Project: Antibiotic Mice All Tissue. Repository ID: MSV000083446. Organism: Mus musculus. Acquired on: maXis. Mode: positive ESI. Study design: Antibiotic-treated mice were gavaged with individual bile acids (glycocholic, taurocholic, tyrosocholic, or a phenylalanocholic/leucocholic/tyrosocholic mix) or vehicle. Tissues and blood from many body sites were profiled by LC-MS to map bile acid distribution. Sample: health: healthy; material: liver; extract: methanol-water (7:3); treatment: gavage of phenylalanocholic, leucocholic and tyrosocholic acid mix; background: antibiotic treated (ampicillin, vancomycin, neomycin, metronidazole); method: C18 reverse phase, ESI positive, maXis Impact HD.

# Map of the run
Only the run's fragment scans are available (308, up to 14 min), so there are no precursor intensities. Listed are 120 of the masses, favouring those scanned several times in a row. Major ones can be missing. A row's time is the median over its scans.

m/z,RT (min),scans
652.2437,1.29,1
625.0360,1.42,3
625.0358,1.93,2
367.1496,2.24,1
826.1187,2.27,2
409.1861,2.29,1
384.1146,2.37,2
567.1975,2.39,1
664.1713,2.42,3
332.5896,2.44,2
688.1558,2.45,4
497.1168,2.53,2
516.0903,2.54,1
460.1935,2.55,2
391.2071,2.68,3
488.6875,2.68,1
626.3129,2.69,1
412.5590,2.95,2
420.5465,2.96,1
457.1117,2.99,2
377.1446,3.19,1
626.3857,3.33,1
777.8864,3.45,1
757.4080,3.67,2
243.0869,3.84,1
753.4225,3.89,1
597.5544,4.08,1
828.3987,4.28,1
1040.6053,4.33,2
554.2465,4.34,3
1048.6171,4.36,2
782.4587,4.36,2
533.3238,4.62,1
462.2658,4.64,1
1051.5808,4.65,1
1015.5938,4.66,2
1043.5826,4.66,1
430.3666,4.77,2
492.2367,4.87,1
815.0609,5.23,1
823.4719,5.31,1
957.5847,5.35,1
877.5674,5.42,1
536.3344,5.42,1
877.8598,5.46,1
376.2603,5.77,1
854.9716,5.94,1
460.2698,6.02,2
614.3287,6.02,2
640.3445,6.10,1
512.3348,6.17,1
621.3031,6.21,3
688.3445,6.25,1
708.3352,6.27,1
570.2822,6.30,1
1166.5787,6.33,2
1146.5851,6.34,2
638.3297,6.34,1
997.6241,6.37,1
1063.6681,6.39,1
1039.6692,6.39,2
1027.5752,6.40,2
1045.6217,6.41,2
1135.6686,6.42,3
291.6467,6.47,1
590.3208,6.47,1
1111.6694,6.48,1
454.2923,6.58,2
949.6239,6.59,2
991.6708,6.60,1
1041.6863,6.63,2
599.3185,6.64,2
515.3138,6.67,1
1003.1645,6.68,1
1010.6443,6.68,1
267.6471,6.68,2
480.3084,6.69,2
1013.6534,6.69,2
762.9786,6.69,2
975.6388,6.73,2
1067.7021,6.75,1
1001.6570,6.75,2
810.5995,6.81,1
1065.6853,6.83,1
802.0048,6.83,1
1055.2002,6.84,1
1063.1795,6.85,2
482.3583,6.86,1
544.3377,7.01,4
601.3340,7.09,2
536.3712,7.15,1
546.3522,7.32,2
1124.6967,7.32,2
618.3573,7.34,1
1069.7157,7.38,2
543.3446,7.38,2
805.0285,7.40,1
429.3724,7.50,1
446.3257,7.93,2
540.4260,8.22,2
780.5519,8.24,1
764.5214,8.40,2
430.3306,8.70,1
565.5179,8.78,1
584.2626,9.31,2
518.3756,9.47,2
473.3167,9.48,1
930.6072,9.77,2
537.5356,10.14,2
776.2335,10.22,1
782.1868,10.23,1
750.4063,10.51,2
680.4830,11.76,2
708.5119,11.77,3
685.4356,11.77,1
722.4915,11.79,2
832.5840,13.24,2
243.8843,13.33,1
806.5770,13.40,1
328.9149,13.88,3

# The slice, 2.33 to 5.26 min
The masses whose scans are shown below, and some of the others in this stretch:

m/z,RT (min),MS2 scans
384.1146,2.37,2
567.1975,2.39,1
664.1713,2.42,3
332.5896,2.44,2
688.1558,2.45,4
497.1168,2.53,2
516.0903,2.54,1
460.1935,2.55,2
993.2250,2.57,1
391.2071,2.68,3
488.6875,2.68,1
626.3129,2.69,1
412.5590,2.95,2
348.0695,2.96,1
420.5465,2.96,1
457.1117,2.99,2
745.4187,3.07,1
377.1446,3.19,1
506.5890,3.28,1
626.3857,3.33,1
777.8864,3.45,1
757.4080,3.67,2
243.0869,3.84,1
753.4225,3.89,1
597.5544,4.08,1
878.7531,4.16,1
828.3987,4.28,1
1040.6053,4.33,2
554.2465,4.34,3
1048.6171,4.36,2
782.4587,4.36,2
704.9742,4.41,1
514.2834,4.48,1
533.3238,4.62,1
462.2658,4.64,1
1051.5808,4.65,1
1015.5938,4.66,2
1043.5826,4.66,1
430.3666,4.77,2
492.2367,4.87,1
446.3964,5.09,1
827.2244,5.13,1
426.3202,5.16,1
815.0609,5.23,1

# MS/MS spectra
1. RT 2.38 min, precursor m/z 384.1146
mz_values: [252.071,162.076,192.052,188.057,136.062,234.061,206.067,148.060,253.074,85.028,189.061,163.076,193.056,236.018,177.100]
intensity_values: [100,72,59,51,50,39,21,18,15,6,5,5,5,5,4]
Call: Level 2: S-N6-succinyladenosine | C14H17N5O8 | [M+H]+ | O=C(O)CC(Nc1ncnc2c1ncn2C1OC(CO)C(O)C1O)C(=O)O. (Purine nucleosides).
Peak formulas, by exact mass:
  206.067: C8H8N5O2+
  192.052: C7H6N5O2+
  188.057: C8H6N5O+
  148.060: C5H10NO4+
  136.062: C5H6N5+ protonated adenine
  85.028: C4H5O2+

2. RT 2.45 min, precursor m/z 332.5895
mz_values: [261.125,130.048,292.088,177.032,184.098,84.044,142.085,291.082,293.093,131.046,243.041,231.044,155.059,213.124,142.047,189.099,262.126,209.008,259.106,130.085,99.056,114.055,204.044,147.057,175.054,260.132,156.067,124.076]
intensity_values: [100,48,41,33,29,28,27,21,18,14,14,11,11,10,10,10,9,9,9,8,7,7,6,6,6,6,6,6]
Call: Fragments with one fitting formula: 114.055 C5H8NO2+, 84.044 C4H6NO+.

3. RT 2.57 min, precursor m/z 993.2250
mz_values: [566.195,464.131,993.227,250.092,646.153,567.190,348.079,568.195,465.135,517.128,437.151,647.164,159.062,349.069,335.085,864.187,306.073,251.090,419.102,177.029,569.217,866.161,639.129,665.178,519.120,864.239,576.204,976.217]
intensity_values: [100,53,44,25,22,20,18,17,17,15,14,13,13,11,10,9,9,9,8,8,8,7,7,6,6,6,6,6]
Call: Best ion formula, uncertain: C36H43N12O18P2+. This ion alone may not settle the call.
Peak formulas, by exact mass:
  993.227: C36H43N12O18P2+ (precursor)
  177.029: C8H5N2O3+

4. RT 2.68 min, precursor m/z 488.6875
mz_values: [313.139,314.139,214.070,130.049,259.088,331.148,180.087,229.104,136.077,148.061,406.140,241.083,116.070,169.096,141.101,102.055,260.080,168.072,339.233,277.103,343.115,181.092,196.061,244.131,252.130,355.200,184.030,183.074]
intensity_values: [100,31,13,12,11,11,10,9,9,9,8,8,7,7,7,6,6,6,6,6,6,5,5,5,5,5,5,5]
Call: Fragments with one fitting formula: 130.049 C5H8NO3+, 116.070 C5H10NO2+, 102.055 C4H8NO2+.

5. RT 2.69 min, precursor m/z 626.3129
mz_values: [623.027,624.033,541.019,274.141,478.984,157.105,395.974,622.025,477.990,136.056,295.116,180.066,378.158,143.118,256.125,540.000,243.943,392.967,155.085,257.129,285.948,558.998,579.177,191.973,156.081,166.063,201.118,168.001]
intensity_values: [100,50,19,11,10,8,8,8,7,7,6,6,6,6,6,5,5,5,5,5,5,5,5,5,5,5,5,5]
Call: Fragments with one fitting formula: 155.085 C12H11+, 143.118 C7H15N2O+.

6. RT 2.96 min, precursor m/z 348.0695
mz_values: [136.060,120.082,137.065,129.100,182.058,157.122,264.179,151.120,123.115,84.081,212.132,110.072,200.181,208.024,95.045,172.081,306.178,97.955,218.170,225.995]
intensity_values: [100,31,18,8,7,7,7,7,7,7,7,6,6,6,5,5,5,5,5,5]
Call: C10H15N5O7P+; most likely C10H14N5O7P as [M+H]+. No structure assigned.
Chance of each structure for C10H14N5O7P [M+H]+:
  2'-Adenylic acid, Nc1ncnc2c1ncn2C1OC(CO)C(O)C1OP(=O)(O)O: 0.09
  3'-AMP, Nc1ncnc2c1ncn2C1OC(CO)C(OP(=O)(O)O)C1O: 0.06
  adenosine 5'-monophosphate, Nc1ncnc2c1ncn2C1OC(COP(=O)(O)O)C(O)C1O: 0.05
  none of these: 0.80
Peak formulas, by exact mass:
  172.081: C5H10N5O2+
  136.060: C4H10NO4+
  84.081: C5H10N+

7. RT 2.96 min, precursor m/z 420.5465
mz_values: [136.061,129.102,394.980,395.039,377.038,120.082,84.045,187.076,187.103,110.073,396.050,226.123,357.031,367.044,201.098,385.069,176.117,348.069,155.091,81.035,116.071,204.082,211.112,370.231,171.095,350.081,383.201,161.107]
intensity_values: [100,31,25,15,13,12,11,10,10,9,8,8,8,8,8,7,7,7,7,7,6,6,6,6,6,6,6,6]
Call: Fragments with one fitting formula: 161.107 C10H13N2+, 129.102 C6H13N2O+, 116.071 C5H10NO2+, 84.045 C4H6NO+.

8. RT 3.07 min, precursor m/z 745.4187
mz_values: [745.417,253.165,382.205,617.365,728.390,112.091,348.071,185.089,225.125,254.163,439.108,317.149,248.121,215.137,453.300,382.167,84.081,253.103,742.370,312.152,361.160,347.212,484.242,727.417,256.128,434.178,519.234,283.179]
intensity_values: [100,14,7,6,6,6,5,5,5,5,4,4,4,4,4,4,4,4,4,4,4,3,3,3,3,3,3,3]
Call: Neutral losses: NH3 to 728.390. Fragments with one fitting formula: 84.081 C5H10N+. Candidate ion formulas, none certain: C39H61N4O8S+, score 0.11.

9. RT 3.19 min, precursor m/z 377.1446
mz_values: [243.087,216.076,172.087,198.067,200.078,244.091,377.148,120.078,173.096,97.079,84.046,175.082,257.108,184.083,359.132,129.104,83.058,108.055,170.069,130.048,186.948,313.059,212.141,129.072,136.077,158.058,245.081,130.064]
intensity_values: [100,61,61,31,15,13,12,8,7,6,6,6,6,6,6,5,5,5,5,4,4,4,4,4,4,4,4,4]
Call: Formula C17H20N4O6, ion [M+H]+. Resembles Riboflavin (Cc1cc2nc3c(=O)[nH]c(=O)nc-3n(CC(O)C(O)C(O)CO)c2cc1C) but not peak for peak; possibly an isomer.
Peak formulas, by exact mass:
  377.148: C17H21N4O6+ (precursor)
  243.087: C12H11N4O2+
  216.076: C11H10N3O2+
  200.078: C8H12N2O4+•
  198.067: C13H10O2+•
  173.096: C12H13O+
  172.087: C10H10N3+

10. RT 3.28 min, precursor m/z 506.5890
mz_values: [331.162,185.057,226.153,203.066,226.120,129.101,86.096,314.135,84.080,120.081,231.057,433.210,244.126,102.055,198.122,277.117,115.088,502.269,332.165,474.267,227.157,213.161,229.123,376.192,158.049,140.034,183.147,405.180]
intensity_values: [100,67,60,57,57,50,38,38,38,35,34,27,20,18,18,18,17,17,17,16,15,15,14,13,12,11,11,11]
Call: Fragments with one fitting formula: 140.034 C6H6NO3+, 120.081 C8H10N+, 102.055 C4H8NO2+, 86.096 C5H12N+, 84.080 C5H10N+.

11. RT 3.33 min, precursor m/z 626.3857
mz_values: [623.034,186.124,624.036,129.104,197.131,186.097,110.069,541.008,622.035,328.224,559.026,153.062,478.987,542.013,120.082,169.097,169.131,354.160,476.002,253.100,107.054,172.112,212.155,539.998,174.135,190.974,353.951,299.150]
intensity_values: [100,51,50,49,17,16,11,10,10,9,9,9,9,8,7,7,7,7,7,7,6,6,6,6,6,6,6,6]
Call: C29H52N7O8+; most likely C29H51N7O8 as [M+H]+. No structure assigned. Some main peaks are unassigned, so the spectrum may be mixed.

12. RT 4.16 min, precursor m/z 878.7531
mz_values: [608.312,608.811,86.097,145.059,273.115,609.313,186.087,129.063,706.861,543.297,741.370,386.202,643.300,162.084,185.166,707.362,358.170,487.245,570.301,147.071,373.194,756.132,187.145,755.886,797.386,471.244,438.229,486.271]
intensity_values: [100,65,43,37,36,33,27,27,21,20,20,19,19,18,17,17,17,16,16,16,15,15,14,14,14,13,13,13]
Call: Fragments with one fitting formula: 145.059 C5H9N2O3+, 86.097 C5H12N+.

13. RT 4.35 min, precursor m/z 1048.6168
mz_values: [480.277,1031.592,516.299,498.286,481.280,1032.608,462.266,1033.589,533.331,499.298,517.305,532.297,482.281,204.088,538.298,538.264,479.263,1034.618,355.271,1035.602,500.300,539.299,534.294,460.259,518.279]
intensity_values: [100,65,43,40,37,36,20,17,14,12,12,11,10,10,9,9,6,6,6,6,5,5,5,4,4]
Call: The ion is C52H94N3O14S2+. This ion alone may not settle the call.
Peak formulas, by exact mass:
  1033.589: C51H91N3O14S2+•
  1031.592: C52H91N2O14S2+ loss of NH3
  204.088: C9H18NS2+

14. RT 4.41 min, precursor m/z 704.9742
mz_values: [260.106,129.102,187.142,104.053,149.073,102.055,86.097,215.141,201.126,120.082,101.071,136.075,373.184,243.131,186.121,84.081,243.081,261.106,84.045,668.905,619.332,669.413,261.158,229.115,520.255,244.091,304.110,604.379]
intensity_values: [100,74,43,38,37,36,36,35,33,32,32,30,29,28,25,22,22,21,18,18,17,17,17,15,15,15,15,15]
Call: Fragments with one fitting formula: 102.055 C4H8NO2+, 101.071 C4H9N2O+, 86.097 C5H12N+, 84.081 C5H10N+, 84.045 C4H6NO+.

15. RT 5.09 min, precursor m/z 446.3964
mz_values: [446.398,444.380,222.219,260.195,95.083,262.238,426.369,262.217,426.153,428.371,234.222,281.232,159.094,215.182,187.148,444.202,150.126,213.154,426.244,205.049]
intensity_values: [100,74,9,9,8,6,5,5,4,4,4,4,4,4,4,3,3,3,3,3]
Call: Best ion formula, uncertain: C29H52NO2+. This scan alone may not settle the call.

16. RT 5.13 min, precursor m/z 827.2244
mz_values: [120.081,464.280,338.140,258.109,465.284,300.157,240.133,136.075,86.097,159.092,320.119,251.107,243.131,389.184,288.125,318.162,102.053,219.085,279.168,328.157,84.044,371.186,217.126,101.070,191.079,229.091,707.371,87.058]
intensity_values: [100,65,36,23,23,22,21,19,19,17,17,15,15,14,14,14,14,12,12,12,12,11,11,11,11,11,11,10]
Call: Fragments with one fitting formula: 120.081 C8H10N+, 101.070 C4H9N2O+, 86.097 C5H12N+, 84.044 C4H6NO+.

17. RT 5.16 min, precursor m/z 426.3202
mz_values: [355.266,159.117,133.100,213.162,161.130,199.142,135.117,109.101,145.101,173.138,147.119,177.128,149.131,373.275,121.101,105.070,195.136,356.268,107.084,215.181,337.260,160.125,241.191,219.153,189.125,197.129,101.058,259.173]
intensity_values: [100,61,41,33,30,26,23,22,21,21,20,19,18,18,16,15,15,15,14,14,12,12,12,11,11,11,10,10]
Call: The ion is C24H44NO5+.

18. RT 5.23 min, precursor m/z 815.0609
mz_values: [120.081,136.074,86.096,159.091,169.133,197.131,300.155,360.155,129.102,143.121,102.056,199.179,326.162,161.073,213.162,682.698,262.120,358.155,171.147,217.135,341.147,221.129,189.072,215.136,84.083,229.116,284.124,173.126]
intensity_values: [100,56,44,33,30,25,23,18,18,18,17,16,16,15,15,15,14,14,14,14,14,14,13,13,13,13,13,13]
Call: Fragments with one fitting formula: 169.133 C9H17N2O+, 159.091 C10H11N2+, 129.102 C6H13N2O+, 120.081 C8H10N+, 102.056 C4H8NO2+, 86.096 C5H12N+.

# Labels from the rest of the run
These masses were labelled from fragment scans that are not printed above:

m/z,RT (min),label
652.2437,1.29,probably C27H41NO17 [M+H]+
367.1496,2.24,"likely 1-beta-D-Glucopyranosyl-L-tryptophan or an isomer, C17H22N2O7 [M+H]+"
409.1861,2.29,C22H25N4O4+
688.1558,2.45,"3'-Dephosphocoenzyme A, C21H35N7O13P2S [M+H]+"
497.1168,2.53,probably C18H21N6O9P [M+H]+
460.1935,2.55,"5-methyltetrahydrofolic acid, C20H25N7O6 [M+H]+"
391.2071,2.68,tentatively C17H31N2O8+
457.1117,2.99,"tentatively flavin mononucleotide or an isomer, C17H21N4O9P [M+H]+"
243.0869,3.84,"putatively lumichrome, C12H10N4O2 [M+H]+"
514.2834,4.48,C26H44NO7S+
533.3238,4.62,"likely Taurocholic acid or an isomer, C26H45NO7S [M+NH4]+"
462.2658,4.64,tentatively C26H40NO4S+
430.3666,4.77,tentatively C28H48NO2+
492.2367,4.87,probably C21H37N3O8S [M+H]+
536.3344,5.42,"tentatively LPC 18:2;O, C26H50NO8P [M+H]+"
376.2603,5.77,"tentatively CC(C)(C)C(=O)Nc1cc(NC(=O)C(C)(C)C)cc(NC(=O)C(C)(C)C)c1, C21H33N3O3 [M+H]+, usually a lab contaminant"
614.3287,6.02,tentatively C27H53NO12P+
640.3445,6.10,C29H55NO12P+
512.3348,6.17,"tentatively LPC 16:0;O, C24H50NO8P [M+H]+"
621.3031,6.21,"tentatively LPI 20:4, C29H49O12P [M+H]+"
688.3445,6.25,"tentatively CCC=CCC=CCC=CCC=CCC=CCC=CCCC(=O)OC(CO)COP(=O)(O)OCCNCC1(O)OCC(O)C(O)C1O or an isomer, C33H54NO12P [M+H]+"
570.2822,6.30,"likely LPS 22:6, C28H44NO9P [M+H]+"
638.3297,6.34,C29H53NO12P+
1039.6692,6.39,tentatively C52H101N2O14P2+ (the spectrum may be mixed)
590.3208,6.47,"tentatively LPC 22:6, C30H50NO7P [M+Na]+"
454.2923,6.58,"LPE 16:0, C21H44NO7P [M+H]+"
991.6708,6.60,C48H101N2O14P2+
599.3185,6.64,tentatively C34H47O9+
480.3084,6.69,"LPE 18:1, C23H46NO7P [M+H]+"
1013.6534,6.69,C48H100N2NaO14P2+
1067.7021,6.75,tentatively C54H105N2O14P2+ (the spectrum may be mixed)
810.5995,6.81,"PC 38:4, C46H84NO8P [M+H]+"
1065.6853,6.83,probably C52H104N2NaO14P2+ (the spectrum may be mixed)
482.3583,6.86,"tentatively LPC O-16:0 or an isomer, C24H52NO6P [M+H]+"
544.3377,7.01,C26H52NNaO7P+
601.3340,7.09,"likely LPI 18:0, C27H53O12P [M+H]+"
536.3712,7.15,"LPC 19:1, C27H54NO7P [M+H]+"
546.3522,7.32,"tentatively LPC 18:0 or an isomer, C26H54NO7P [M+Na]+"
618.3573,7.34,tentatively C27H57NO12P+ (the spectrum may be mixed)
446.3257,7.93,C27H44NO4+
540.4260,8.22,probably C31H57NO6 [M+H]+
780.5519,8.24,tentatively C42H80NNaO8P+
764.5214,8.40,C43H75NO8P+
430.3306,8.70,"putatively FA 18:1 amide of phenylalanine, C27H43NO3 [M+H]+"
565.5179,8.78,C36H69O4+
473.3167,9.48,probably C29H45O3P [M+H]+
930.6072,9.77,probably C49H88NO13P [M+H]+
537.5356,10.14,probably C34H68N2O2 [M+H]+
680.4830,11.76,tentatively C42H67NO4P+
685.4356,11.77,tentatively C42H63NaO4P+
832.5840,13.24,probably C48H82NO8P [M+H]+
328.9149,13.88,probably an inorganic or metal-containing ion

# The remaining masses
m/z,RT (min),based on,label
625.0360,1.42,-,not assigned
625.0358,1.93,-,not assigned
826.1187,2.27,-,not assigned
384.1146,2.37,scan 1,"putatively S-N6-succinyladenosine, C14H17N5O8 [M+H]+"
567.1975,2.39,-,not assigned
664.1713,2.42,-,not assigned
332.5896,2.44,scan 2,not assigned
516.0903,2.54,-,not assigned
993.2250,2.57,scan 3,tentatively C36H43N12O18P2+
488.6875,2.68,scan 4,not assigned
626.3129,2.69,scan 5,not assigned
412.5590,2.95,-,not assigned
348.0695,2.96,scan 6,probably C10H14N5O7P [M+H]+
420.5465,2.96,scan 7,not assigned
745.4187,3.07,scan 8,not assigned
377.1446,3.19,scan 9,"tentatively Riboflavin or an isomer, C17H20N4O6 [M+H]+"
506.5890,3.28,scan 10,not assigned
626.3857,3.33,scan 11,probably C29H51N7O8 [M+H]+ (the spectrum may be mixed)
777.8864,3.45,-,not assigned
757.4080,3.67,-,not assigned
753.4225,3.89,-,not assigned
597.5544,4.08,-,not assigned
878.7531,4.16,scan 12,not assigned
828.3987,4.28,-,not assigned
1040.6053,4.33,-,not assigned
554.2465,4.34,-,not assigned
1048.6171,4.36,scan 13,probably C52H94N3O14S2+
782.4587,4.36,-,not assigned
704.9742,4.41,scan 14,not assigned
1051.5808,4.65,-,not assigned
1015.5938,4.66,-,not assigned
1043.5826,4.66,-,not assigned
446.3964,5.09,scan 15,tentatively C29H52NO2+
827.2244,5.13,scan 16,not assigned
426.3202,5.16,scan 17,probably C24H44NO5+
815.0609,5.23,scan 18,not assigned
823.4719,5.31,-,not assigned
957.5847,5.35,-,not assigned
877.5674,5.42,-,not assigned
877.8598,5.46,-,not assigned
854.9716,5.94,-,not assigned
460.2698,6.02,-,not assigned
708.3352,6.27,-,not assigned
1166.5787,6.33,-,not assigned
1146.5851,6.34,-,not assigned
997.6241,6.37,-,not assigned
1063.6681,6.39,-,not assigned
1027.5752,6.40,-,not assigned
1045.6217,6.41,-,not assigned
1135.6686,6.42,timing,probably [2M+H]+ of the molecule that gives 590.3208 (tentatively LPC 22:6)
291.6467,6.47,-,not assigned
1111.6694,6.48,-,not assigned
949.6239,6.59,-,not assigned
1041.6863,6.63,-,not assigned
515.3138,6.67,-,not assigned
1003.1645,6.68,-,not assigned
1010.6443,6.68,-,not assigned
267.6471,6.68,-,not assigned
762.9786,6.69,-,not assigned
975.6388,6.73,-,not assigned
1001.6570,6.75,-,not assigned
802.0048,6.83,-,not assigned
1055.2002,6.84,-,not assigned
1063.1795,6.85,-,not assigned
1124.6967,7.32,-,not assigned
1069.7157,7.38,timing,probably [2M+Na]+ of the molecule that gives 546.3522 (tentatively LPC 18:0 or an isomer)
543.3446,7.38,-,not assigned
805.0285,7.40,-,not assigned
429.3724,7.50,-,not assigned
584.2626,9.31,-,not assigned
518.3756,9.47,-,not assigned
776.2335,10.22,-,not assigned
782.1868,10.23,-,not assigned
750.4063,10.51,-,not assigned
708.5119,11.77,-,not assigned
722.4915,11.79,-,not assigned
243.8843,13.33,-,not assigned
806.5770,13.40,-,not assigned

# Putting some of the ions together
- At 6.47 min, 2 masses probably come from one molecule, tentatively LPC 22:6 (C30H50NO7P): 590.3208 [M+Na]+ and 1135.6686 [2M+H]+.
- At 7.32 min, 2 masses probably come from one molecule, tentatively LPC 18:0 or an isomer (C26H54NO7P): 546.3522 [M+Na]+ and 1069.7157 [2M+Na]+.